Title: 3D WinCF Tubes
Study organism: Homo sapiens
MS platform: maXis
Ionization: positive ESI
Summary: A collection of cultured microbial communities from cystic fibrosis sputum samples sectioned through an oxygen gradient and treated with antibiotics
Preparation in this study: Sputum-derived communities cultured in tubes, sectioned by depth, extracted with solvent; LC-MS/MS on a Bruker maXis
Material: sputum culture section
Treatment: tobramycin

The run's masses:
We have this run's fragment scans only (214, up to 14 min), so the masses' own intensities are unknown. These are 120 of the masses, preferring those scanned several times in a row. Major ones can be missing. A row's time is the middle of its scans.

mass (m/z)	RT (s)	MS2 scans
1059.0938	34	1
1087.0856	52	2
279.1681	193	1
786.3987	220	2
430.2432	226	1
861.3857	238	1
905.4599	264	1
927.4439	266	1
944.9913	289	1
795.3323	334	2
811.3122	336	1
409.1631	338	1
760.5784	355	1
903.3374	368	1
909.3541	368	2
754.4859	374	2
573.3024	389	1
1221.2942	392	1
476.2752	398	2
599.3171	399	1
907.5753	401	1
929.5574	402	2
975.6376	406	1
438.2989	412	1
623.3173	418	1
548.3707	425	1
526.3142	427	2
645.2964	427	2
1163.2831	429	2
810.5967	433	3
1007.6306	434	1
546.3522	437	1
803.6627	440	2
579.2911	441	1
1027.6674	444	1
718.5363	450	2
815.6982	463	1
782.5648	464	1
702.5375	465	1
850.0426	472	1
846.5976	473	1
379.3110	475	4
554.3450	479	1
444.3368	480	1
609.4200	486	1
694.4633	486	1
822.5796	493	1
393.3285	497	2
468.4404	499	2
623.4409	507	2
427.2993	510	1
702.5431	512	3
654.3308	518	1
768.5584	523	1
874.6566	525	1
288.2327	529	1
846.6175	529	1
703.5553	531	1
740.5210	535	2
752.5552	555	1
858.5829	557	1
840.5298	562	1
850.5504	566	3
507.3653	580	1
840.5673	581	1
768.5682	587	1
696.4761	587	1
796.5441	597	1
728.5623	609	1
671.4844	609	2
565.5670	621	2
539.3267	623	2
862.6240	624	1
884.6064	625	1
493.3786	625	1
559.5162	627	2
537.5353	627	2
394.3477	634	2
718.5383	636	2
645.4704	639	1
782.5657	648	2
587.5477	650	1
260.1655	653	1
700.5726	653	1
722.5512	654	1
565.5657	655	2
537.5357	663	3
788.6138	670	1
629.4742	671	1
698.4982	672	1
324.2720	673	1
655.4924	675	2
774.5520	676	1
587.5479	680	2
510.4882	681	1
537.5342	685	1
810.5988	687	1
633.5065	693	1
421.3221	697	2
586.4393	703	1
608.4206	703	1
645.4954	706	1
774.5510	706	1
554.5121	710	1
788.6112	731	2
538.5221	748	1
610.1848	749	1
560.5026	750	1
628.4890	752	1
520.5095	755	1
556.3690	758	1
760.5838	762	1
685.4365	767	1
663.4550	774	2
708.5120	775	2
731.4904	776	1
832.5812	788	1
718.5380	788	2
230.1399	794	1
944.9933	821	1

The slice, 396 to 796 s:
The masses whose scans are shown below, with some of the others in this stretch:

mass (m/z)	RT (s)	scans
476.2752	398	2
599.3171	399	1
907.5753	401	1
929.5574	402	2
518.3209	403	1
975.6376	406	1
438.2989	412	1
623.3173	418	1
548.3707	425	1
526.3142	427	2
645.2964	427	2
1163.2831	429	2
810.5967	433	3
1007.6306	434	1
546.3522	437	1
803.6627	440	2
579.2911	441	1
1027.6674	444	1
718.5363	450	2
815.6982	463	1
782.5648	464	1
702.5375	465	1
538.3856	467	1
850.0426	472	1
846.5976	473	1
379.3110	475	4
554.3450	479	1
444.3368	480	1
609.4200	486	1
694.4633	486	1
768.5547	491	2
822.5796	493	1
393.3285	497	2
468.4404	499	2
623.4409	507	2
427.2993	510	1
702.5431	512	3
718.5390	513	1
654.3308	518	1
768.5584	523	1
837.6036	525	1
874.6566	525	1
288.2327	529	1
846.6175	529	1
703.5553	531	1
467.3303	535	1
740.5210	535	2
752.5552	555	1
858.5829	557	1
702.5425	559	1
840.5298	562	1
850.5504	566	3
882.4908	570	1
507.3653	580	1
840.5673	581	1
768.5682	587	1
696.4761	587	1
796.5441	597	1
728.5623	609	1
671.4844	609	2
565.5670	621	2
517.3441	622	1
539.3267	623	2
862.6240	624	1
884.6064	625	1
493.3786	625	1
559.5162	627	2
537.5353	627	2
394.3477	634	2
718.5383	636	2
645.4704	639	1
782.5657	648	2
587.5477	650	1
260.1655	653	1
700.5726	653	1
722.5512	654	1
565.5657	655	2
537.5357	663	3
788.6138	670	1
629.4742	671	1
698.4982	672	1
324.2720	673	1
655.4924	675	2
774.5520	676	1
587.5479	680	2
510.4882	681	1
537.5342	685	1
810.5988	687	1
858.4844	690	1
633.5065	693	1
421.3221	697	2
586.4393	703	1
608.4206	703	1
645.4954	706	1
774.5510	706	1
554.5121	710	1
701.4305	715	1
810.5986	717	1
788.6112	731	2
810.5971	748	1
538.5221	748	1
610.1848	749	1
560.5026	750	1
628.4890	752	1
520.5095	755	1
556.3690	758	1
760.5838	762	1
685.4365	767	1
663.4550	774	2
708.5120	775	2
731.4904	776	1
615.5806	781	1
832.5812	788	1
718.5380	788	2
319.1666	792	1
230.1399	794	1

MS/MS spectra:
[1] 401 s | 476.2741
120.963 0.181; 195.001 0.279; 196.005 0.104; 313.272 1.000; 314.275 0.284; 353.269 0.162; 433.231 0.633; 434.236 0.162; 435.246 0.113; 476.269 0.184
Likely the lipid LPE 16:0 (C21H44NO7P, [M+Na]+). Confidence 0.82.
Fragment ions: 476.269: C21H44NNaO7P+ (precursor); 433.231: C19H39NaO7P+ (loss of C2H5N); 313.272: C19H37O3+ (loss of C2H7NNaO4P); 195.001: C3H9NaO6P+

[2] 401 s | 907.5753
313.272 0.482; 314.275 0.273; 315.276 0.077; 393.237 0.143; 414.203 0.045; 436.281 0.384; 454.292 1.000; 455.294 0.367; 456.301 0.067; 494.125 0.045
Comes out with scan 1, and together they fit one molecule, C21H44NO7P, as [M+Na]+ there and [2M+H]+ here. That would make the ion C42H89N2O14P2+.
Fragment ions: 313.272: C19H37O3+

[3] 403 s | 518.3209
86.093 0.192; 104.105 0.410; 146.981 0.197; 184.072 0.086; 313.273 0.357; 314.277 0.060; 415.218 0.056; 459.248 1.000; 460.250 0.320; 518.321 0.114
C24H50NO7P, [M+Na]+: LPC 16:0 or an isomer (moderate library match). Compound class: lysophosphatidylcholine.
Fragment ions: 518.321: C24H50NNaO7P+ (precursor); 459.248: C21H41NaO7P+ (loss of C3H9N); 415.218: C19H37NaO6P+ (loss of C5H13NO); 313.273: C19H37O3+; 146.981: C2H5NaO4P+; 104.105: C5H14NO+

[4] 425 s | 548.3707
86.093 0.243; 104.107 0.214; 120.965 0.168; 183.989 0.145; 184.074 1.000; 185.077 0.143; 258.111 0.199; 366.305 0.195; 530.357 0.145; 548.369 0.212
LPC 20:2, C28H54NO7P, [M+H]+; lysophosphatidylcholine by its class-specific fragments.
Fragment ions: 548.369: C28H55NO7P+ (precursor); 530.357: C28H53NO6P+ (loss of H2O); 104.107: C5H14NO+

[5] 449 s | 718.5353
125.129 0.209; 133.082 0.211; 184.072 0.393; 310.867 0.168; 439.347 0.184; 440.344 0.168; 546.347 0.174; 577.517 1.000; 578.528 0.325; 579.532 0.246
Composition C39H77NO8P+; not identified further. Confidence 0.98. Class: Glycerophospholipids.
Fragment ions: 579.532: C37H71O4+ (loss of C2H6NO4P); 578.528: C33H73NO4P+ (loss of C6H4O4); 577.517: C37H69O4+ (loss of C2H8NO4P)

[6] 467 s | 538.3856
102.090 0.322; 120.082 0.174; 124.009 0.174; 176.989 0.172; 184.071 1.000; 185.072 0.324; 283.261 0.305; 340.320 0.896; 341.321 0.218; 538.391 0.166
Lipid: LPC 19:0 (C27H56NO7P, [M+H]+).
Fragment ions: 538.391: C27H57NO7P+ (precursor); 340.320: C21H42NO2+ (loss of C6H15O5P); 283.261: C18H35O2+; 102.090: C5H12NO+

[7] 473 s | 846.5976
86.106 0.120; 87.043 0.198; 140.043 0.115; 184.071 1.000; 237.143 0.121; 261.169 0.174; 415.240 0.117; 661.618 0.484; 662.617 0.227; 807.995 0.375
Ion formula probably C49H85NO8P+. Confidence 0.75. Class: Glycerophospholipids.
Fragment ions: 662.617: C46H80NO+ (loss of C3H5O7P); 261.169: C13H25O5+; 87.043: C4H7O2+

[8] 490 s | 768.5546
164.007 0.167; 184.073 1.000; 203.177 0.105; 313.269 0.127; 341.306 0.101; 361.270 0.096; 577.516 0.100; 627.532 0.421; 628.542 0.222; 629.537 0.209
Composition C43H79NO8P+; not identified further. Confidence 0.99. Class: Glycerophospholipids.
Fragment ions: 628.542: C37H75NO4P+ (loss of C6H4O4); 627.532: C41H71O4+ (loss of C2H8NO4P); 577.516: C37H69O4+ (loss of C6H10NO4P); 361.270: C23H37O3+; 341.306: C21H41O3+; 203.177: C15H23+

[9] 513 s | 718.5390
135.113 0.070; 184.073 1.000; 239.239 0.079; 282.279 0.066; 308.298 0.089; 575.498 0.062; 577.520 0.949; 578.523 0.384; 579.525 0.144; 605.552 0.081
Composition C39H77NO8P+; not identified further. Confidence 1.00. Class: Glycerophospholipids.
Fragment ions: 577.520: C37H69O4+ (loss of C2H8NO4P); 282.279: C18H36NO+

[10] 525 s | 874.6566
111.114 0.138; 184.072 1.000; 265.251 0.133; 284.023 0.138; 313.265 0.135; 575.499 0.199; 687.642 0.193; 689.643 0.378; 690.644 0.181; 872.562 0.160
Lipid: PS 42:1 (C48H92NO10P, [M+H]+). Sum composition; the individual chains are not resolved.
Fragment ions: 689.643: C45H85O4+ (loss of C3H8NO6P); 575.499: C37H67O4+; 265.251: C18H33O+

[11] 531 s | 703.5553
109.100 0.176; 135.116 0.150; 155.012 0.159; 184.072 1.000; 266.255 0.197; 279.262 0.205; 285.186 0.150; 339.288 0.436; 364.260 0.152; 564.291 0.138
Small ions: 135.116 C10H15+.

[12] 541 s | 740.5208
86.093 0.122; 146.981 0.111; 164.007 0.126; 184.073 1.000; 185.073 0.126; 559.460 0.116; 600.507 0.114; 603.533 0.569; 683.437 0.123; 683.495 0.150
Composition C41H75NO8P+; not identified further. Confidence 0.98. Class: Glycerophospholipids.
Fragment ions: 683.495: C39H72O7P+ (loss of C2H3NO); 603.533: C39H71O4+ (loss of C2H4NO4P); 600.507: C35H71NO4P+ (loss of C6H4O4)

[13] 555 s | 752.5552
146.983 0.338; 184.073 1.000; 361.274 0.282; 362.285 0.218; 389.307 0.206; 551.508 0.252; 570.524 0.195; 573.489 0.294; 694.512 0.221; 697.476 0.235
Ion formula probably C43H79NO7P+.
Fragment ions: 694.512: C40H73NO6P+ (loss of C3H6O); 570.524: C38H68NO2+ (loss of C5H11O5P); 362.285: C26H36N+; 361.274: C23H37O3+; 146.983: C4H4O4P+

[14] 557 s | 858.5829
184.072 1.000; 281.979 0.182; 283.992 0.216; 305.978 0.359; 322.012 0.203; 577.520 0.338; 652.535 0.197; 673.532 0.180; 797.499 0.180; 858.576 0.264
Ion formula probably C46H85NO11P+. Confidence 0.60.

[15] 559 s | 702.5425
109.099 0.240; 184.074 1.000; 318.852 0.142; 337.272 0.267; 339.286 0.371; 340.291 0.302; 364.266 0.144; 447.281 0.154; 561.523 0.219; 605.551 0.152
Ion formula probably C39H77NO7P+. Confidence 0.83. Class: Glycerophospholipids.
Fragment ions: 605.551: C39H73O4+ (loss of H4NO3P); 561.523: C37H69O3+ (loss of C2H8NO4P); 339.286: C21H39O3+; 337.272: C21H37O3+

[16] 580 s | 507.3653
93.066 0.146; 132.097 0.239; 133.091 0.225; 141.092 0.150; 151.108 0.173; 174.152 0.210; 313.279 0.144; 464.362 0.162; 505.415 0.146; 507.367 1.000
Ion formula probably C28H52NaO6+. The call may need more than this one scan. Some main peaks are unassigned, so the spectrum may be mixed.

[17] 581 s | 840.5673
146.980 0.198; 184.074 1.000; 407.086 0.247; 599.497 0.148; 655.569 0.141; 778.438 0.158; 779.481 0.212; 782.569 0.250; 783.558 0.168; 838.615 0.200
Ion formula probably C44H84NNaO10P+. This scan alone may not settle the call. Confidence 0.75.

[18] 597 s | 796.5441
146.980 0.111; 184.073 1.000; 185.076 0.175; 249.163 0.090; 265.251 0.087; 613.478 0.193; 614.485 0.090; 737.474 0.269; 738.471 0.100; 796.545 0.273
Ion formula probably C44H79NO9P+. Confidence 0.58.
Fragment ions: 796.545: C44H79NO9P+ (precursor); 738.471: C40H69NO9P+ (loss of C4H10); 737.474: C41H70O9P+ (loss of C3H9N); 265.251: C18H33O+; 249.163: C19H21+

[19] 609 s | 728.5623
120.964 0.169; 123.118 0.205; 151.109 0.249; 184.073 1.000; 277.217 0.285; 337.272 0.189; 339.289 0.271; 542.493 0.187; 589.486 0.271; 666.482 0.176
Ion formula probably C41H79NO7P+. The call may need more than this one scan. Confidence 0.62.
Fragment ions: 666.482: C38H69NO6P+; 542.493: C36H64NO2+; 339.289: C21H39O3+; 337.272: C21H37O3+; 277.217: C18H29O2+

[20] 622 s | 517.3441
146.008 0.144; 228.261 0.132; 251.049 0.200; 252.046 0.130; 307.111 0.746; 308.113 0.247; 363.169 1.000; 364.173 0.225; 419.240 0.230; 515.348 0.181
Composition C31H50O4P+; not identified further. This scan alone may not settle the call.

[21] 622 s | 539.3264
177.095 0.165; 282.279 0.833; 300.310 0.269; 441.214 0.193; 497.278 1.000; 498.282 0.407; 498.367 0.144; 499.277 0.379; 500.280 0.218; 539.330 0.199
Ion formula probably C31H49NaO4P+. Another ion of the same compound would help confirm this.

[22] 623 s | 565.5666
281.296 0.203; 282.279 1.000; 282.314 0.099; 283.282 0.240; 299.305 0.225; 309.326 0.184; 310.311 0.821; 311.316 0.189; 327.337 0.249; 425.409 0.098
[M+H]+ of C36H72N2O2; probably N-[2-(hexadecanoylamino)ethyl]octadecanamide, CCCCCCCCCCCCCCCCCC(=O)NCCNC(=O)CCCCCCCCCCCCCCC or a near isomer. Confidence 0.70.
Fragment ions: 425.409: C26H53N2O2+ (loss of C10H20); 327.337: C20H43N2O+; 310.311: C20H40NO+; 309.326: C20H41N2+; 299.305: C18H39N2O+; 282.314: C19H40N+; 282.279: C18H36NO+; 281.296: C18H37N2+

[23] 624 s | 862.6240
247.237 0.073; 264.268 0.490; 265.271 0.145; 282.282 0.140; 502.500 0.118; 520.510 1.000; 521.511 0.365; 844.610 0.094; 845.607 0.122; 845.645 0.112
Level 3: C46H87NO13 | [M+H]+ | Hex2Cer 18:1;O2/16:0 or isomer. Double-bond positions are not determined. (dihexosylceramide).
Fragment ions: 520.510: C34H66NO2+; 502.500: C34H64NO+; 264.268: C18H34N+

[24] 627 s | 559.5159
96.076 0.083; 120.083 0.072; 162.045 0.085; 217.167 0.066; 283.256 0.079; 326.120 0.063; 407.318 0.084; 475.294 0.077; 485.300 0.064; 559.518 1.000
Ion formula probably C34H68N2NaO2+. Another ion of the same compound would help confirm this.

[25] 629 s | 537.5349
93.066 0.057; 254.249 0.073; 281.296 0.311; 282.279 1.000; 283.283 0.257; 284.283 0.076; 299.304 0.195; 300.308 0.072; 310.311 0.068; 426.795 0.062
Ion formula probably C34H69N2O2+. Confidence 0.61.
Fragment ions: 310.311: C20H40NO+; 299.304: C18H39N2O+; 282.279: C18H36NO+; 281.296: C18H37N2+; 254.249: C16H32NO+; 93.066: C2H9N2O2+
Possible structures for C34H68N2O2 [M+H]+ (probability): N-[2-(hexadecanoylamino)ethyl]hexadecanamide, CCCCCCCCCCCCCCCC(=O)NCCNC(=O)CCCCCCCCCCCCCCC 0.29; 2-hexyl-N-[2-(2-hexyldecanoylamino)ethyl]decanamide, CCCCCCCCC(CCCCCC)C(=O)NCCNC(=O)C(CCCCCC)CCCCCCCC 0.03; none of these 0.68

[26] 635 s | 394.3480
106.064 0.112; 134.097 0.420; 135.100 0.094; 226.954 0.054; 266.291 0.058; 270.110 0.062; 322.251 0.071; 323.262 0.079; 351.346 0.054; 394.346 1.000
Tentatively DODPA, CC(C)(C)CC(C)(C)c1ccc(Nc2ccc(C(C)(C)CC(C)(C)C)cc2)cc1 or a related isomer (C28H43N, [M+H]+). Confidence 0.58. Class: Benzene and substituted derivatives.
Fragment ions: 394.346: C28H44N+ (precursor); 322.251: C23H32N+ (loss of C5H12); 134.097: C9H12N+; 106.064: C7H8N+
Possible structures for C28H43N [M+H]+ (probability): DODPA, CC(C)(C)CC(C)(C)c1ccc(Nc2ccc(C(C)(C)CC(C)(C)C)cc2)cc1 0.43; CCC(C)CC(C)(C)c1ccc(Nc2ccc(C(C)(C)CC(C)(C)C)cc2)cc1 0.04; none of these 0.53

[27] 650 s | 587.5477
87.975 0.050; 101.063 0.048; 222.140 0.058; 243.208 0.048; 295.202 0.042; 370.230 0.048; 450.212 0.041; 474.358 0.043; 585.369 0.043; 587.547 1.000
Ion formula probably C36H72N2NaO2+. Another ion of the same compound would help confirm this.

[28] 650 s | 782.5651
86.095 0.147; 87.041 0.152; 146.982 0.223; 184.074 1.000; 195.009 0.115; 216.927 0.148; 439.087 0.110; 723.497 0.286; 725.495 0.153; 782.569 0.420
Likely the lipid PC 36:4 (C44H80NO8P, [M+H]+). Confidence 0.79.
Fragment ions: 782.569: C44H81NO8P+ (precursor); 723.497: C41H72O8P+ (loss of C3H9N)

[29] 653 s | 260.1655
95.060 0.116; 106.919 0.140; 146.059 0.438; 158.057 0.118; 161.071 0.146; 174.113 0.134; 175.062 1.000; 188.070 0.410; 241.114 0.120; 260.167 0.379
Ion C16H22NO2+, likely [M+H]+ of C16H21NO2; structure open. Confidence 0.97. Class: Quinolines and derivatives.
Fragment ions: 188.070: C11H10NO2+ (loss of C5H12); 146.059: C9H8NO+ (loss of C7H14O)
Possible structures for C16H21NO2 [M+H]+ (probability): 2-heptyl-3-hydroxy-4(1H)-Quinolone, CCCCCCCc1nc2ccccc2c(O)c1O 0.21; none of these 0.79

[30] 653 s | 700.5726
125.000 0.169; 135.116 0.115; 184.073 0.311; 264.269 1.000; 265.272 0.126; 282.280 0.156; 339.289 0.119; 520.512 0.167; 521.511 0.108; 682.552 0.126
[M+H]+ of HexCer 18:1;O2/16:0, C40H77NO8 (rule-based lipid annotation).
Fragment ions: 339.289: C21H39O3+; 282.280: C18H36NO+; 264.269: C18H34N+; 135.116: C10H15+

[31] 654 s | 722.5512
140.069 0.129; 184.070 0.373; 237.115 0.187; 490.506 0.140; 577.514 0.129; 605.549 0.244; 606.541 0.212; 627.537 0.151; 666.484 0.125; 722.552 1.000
Elutes with scan 30, and the two masses fit one molecule, C40H77NO8, as [M+H]+ there and [M+Na]+ here. From this scan alone: Neutral losses: C4H8 to 666.484.

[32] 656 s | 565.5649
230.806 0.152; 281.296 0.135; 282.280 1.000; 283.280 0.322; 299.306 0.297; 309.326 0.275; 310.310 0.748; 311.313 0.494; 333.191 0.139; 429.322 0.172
Composition C36H73N2O2+; not identified further. This scan alone may not settle the call.

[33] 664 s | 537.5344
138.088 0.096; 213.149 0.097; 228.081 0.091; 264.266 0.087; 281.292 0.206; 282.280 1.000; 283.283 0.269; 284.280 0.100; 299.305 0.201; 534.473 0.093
Ion formula probably C34H69N2O2+. This scan alone may not settle the call. Confidence 0.77.
Fragment ions: 299.305: C18H39N2O+; 282.280: C18H36NO+; 281.292: C18H37N2+; 264.266: C18H34N+
Possible structures for C34H68N2O2 [M+H]+ (probability): N-[2-(hexadecanoylamino)ethyl]hexadecanamide, CCCCCCCCCCCCCCCC(=O)NCCNC(=O)CCCCCCCCCCCCCCC 0.21; 2-hexyl-N-[2-(2-hexyldecanoylamino)ethyl]decanamide, CCCCCCCCC(CCCCCC)C(=O)NCCNC(=O)C(CCCCCC)CCCCCCCC 0.03; none of these 0.76

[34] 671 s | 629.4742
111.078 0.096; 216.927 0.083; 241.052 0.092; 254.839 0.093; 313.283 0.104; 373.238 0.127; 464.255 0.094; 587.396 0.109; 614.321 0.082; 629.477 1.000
Ion formula probably C37H66NaO6+. Another ion of the same compound would help confirm this.

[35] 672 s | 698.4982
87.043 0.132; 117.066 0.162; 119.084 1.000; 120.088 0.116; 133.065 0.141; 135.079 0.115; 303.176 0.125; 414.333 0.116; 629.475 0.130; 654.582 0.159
Ion formula probably C42H68NO7+. Confidence 0.60.
Fragment ions: 629.475: C39H65O6+ (loss of C3H3NO); 303.176: C22H23O+; 135.079: C9H11O+; 133.065: C9H9O+; 119.084: C9H11+; 87.043: C4H7O2+

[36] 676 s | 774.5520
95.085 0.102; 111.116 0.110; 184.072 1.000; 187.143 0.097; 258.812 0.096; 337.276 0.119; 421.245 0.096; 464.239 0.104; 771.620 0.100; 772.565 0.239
Small ions: 111.116 C8H15+, 95.085 C7H11+.

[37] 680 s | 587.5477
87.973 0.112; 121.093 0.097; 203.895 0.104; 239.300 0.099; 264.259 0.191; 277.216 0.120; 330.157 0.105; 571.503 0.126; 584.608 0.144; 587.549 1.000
Ion formula probably C36H72N2NaO2+. Another ion of the same compound would help confirm this.

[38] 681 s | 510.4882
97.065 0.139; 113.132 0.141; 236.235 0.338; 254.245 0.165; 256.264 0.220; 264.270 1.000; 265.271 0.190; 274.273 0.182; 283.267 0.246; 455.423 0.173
[M+H]+ of Cer 32:1;O2, C32H63NO3 (rule-based lipid annotation).
Fragment ions: 274.273: C16H36NO2+; 256.264: C16H34NO+; 254.245: C16H32NO+; 236.235: C16H30N+; 113.132: C8H17+; 97.065: C6H9O+

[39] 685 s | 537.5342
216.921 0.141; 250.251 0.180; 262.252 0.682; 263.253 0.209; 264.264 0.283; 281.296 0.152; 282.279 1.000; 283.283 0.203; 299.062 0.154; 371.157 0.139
Ion formula probably C34H69N2O2+. This scan alone may not settle the call. Some main peaks are unassigned, so the spectrum may be mixed.

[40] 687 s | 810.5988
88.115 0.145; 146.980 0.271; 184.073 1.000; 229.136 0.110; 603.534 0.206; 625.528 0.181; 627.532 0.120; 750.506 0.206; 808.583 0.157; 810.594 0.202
Likely the lipid PC 38:4 (C46H84NO8P, [M+H]+). Confidence 0.76.
Fragment ions: 810.594: C46H85NO8P+ (precursor); 627.532: C41H71O4+ (loss of C5H14NO4P); 603.534: C39H71O4+

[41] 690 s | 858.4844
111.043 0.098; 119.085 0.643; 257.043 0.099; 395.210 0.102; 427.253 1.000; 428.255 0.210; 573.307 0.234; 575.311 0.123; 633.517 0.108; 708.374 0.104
Ion formula probably C43H72NO16+. Confidence 0.53.
Fragment ions: 708.374: C33H58NO15+ (loss of C10H14O); 573.307: C25H49O14+; 427.253: C19H39O10+; 257.043: C14H9O5+; 119.085: C9H11+; 111.043: C6H7O2+

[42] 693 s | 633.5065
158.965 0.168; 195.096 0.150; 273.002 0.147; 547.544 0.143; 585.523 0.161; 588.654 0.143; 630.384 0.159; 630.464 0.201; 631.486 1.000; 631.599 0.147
Ion formula probably C34H69N2O8+. This scan alone may not settle the call.

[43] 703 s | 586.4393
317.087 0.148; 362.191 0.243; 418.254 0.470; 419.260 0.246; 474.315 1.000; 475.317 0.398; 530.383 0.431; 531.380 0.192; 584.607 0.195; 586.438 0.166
Ion formula probably C38H56N3O2+. This scan alone may not settle the call.

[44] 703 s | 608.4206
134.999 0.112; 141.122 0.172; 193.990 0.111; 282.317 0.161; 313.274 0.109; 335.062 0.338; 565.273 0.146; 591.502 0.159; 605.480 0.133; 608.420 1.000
Ion formula probably C36H60NNaO3P+. Another ion of the same compound would help confirm this.

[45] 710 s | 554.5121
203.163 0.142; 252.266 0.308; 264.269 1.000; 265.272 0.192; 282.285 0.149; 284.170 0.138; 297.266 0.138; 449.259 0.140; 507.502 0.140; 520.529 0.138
Likely the lipid Cer 34:1;O3 (C34H67NO4, [M+H]+). Confidence 0.73.
Fragment ions: 264.269: C18H34N+; 252.266: C17H34N+; 203.163: C11H23O3+

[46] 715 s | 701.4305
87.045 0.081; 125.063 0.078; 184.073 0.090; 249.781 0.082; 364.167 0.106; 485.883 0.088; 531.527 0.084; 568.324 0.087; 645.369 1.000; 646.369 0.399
Neutral losses: C4H8 to 645.369. Small ions: 87.045 C4H7O2+.

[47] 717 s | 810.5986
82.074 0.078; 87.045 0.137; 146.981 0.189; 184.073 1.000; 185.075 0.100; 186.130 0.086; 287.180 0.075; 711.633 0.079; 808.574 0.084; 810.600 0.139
Likely the lipid PC 38:4 (C46H84NO8P, [M+H]+). Confidence 0.80.
Fragment ions: 810.600: C46H85NO8P+ (precursor); 287.180: C22H23+

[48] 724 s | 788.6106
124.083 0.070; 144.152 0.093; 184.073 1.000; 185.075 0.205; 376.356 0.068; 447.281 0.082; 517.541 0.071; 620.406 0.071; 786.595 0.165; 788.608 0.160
Likely the lipid PC 36:1 (C44H86NO8P, [M+H]+). Confidence 0.75.
Fragment ions: 788.608: C44H87NO8P+ (precursor); 376.356: C25H46NO+

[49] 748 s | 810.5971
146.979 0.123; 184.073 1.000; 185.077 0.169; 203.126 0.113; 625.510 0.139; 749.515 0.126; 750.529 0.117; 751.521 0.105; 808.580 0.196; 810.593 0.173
Likely the lipid PC 38:4 (C46H84NO8P, [M+H]+). Confidence 0.82.
Fragment ions: 810.593: C46H85NO8P+ (precursor); 751.521: C43H76O8P+ (loss of C3H9N); 625.510: C34H74O7P+ (loss of C12H11NO); 203.126: C10H19O4+

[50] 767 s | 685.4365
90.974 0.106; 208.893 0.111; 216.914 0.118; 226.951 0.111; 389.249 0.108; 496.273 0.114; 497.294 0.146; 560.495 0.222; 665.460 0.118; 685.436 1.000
Composition C42H63NaO4P+; not identified further. Another ion of the same compound would help confirm this.

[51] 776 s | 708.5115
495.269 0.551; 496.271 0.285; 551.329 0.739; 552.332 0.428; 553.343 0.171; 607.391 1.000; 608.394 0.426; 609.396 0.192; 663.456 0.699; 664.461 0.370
Neutral losses: C2H7N to 663.456.

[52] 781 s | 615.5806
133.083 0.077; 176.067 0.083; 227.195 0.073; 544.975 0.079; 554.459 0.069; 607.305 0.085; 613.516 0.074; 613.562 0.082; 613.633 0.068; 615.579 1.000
Ion formula probably C38H76N2NaO2+. Another ion of the same compound would help confirm this.

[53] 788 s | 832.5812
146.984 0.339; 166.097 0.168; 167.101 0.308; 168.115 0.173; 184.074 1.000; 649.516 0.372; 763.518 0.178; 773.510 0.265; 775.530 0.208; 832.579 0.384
Likely the lipid PC 40:7 (C48H82NO8P, [M+H]+). This scan alone may not settle the call. Confidence 0.78.
Fragment ions: 832.579: C48H83NO8P+ (precursor); 775.530: C45H76O8P+ (loss of C3H7N); 773.510: C45H74O8P+ (loss of C3H9N); 146.984: C4H4O4P+

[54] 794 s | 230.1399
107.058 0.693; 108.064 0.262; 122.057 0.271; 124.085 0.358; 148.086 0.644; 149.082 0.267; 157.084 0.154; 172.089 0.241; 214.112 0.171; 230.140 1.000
Ion formula probably C12H16N5+. Another ion of the same compound would help confirm this.

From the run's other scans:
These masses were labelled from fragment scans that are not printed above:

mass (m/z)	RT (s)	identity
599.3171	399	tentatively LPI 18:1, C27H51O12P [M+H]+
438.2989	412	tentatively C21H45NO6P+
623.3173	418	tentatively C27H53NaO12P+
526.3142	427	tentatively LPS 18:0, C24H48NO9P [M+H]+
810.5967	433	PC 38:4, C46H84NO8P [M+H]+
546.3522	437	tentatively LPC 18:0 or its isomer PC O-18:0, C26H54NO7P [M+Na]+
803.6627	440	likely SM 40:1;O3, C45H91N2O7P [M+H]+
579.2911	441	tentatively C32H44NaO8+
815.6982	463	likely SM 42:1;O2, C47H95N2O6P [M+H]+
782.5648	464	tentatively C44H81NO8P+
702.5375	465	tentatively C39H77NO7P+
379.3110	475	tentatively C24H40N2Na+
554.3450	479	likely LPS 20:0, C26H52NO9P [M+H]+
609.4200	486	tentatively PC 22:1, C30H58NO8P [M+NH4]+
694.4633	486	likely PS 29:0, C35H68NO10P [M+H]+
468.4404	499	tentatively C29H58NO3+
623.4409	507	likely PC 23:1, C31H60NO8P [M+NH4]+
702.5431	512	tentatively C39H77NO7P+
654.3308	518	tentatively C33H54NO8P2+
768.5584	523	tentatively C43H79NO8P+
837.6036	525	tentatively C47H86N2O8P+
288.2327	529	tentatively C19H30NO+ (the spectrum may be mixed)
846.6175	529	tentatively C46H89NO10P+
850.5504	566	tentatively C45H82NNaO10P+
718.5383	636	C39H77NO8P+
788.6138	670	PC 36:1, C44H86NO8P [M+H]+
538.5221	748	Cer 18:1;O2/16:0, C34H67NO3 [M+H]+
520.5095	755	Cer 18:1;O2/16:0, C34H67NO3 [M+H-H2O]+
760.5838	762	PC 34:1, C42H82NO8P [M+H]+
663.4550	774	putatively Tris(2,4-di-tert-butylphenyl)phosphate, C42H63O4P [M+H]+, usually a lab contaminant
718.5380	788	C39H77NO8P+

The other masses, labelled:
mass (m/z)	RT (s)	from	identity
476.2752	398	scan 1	likely LPE 16:0, C21H44NO7P [M+Na]+
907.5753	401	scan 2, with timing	probably [2M+H]+ of the molecule that gives 476.2752 (likely LPE 16:0)
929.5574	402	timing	probably [2M+Na]+ of the molecule that gives 476.2752 (likely LPE 16:0)
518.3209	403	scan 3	tentatively LPC 16:0 or an isomer, C24H50NO7P [M+Na]+
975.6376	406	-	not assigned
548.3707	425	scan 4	LPC 20:2, C28H54NO7P [M+H]+
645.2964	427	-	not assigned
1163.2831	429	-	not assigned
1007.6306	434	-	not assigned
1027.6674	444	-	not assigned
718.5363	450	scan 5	C39H77NO8P+
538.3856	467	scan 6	LPC 19:0, C27H56NO7P [M+H]+
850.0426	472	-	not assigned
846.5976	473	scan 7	tentatively C49H85NO8P+
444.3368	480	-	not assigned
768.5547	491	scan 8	C43H79NO8P+
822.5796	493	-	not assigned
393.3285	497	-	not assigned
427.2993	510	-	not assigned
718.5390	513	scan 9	C39H77NO8P+
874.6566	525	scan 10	PS 42:1, C48H92NO10P [M+H]+
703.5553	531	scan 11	not assigned
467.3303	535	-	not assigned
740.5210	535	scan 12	C41H75NO8P+
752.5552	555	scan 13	tentatively C43H79NO7P+
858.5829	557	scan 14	tentatively C46H85NO11P+
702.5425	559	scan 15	tentatively C39H77NO7P+
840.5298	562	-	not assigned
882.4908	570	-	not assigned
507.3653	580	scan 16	tentatively C28H52NaO6+ (the spectrum may be mixed)
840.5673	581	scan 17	tentatively C44H84NNaO10P+
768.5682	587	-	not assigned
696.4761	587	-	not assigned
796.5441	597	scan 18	tentatively C44H79NO9P+
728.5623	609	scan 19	tentatively C41H79NO7P+
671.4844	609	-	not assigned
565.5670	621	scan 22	likely N-[2-(hexadecanoylamino)ethyl]octadecanamide or an isomer, C36H72N2O2 [M+H]+, usually a lab contaminant
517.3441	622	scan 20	probably C31H50O4P+
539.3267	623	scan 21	tentatively C31H49NaO4P+
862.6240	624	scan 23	tentatively Hex2Cer 18:1;O2/16:0 or an isomer, C46H87NO13 [M+H]+
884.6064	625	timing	probably [M+Na]+ of the molecule that gives 862.6240 (tentatively Hex2Cer 18:1;O2/16:0 or an isomer)
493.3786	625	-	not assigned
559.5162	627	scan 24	tentatively C34H68N2NaO2+
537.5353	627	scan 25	tentatively C34H69N2O2+
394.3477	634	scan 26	tentatively DODPA or an isomer, C28H43N [M+H]+, usually a lab contaminant
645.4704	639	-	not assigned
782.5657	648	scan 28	likely PC 36:4, C44H80NO8P [M+H]+
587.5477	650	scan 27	tentatively C36H72N2NaO2+
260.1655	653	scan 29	probably C16H21NO2 [M+H]+
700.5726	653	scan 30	HexCer 18:1;O2/16:0, C40H77NO8 [M+H]+
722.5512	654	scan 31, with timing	probably [M+Na]+ of the molecule that gives 700.5726 (HexCer 18:1;O2/16:0)
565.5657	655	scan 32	probably C36H73N2O2+
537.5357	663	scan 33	tentatively C34H69N2O2+
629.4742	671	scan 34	tentatively C37H66NaO6+
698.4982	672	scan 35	tentatively C42H68NO7+
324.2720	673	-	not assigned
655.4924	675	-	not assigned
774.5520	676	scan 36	not assigned
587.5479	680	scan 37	tentatively C36H72N2NaO2+
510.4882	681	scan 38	Cer 32:1;O2, C32H63NO3 [M+H]+
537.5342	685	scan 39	tentatively C34H69N2O2+ (the spectrum may be mixed)
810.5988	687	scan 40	likely PC 38:4, C46H84NO8P [M+H]+
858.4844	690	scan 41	tentatively C43H72NO16+
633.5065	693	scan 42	tentatively C34H69N2O8+
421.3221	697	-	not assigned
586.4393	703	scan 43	tentatively C38H56N3O2+
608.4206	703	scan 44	tentatively C36H60NNaO3P+
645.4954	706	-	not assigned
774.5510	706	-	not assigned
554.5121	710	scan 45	likely Cer 34:1;O3, C34H67NO4 [M+H]+
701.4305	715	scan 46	not assigned
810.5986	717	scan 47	likely PC 38:4, C46H84NO8P [M+H]+
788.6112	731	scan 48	likely PC 36:1, C44H86NO8P [M+H]+
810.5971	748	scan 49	likely PC 38:4, C46H84NO8P [M+H]+
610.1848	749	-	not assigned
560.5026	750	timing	probably [M+Na]+ of the molecule that gives 538.5221 (Cer 18:1;O2/16:0)
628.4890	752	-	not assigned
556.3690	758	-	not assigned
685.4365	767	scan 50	probably C42H63NaO4P+
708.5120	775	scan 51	not assigned
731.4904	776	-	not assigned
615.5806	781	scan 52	tentatively C38H76N2NaO2+
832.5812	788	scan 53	likely PC 40:7, C48H82NO8P [M+H]+
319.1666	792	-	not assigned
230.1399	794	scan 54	tentatively C12H16N5+

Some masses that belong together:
- At 398 s, 3 masses probably come from one molecule, likely LPE 16:0 (C21H44NO7P): 476.2752 [M+Na]+, 907.5753 [2M+H]+ and 929.5574 [2M+Na]+.
- At 624 s, 2 masses probably come from one molecule, tentatively Hex2Cer 18:1;O2/16:0 or an isomer (C46H87NO13): 862.6240 [M+H]+ and 884.6064 [M+Na]+.
- At 653 s, 2 masses probably come from one molecule, HexCer 18:1;O2/16:0 (C40H77NO8): 700.5726 [M+H]+ and 722.5512 [M+Na]+.
- At 748 s, 2 masses probably come from one molecule, Cer 18:1;O2/16:0 (C34H67NO3): 538.5221 [M+H]+ and 560.5026 [M+Na]+.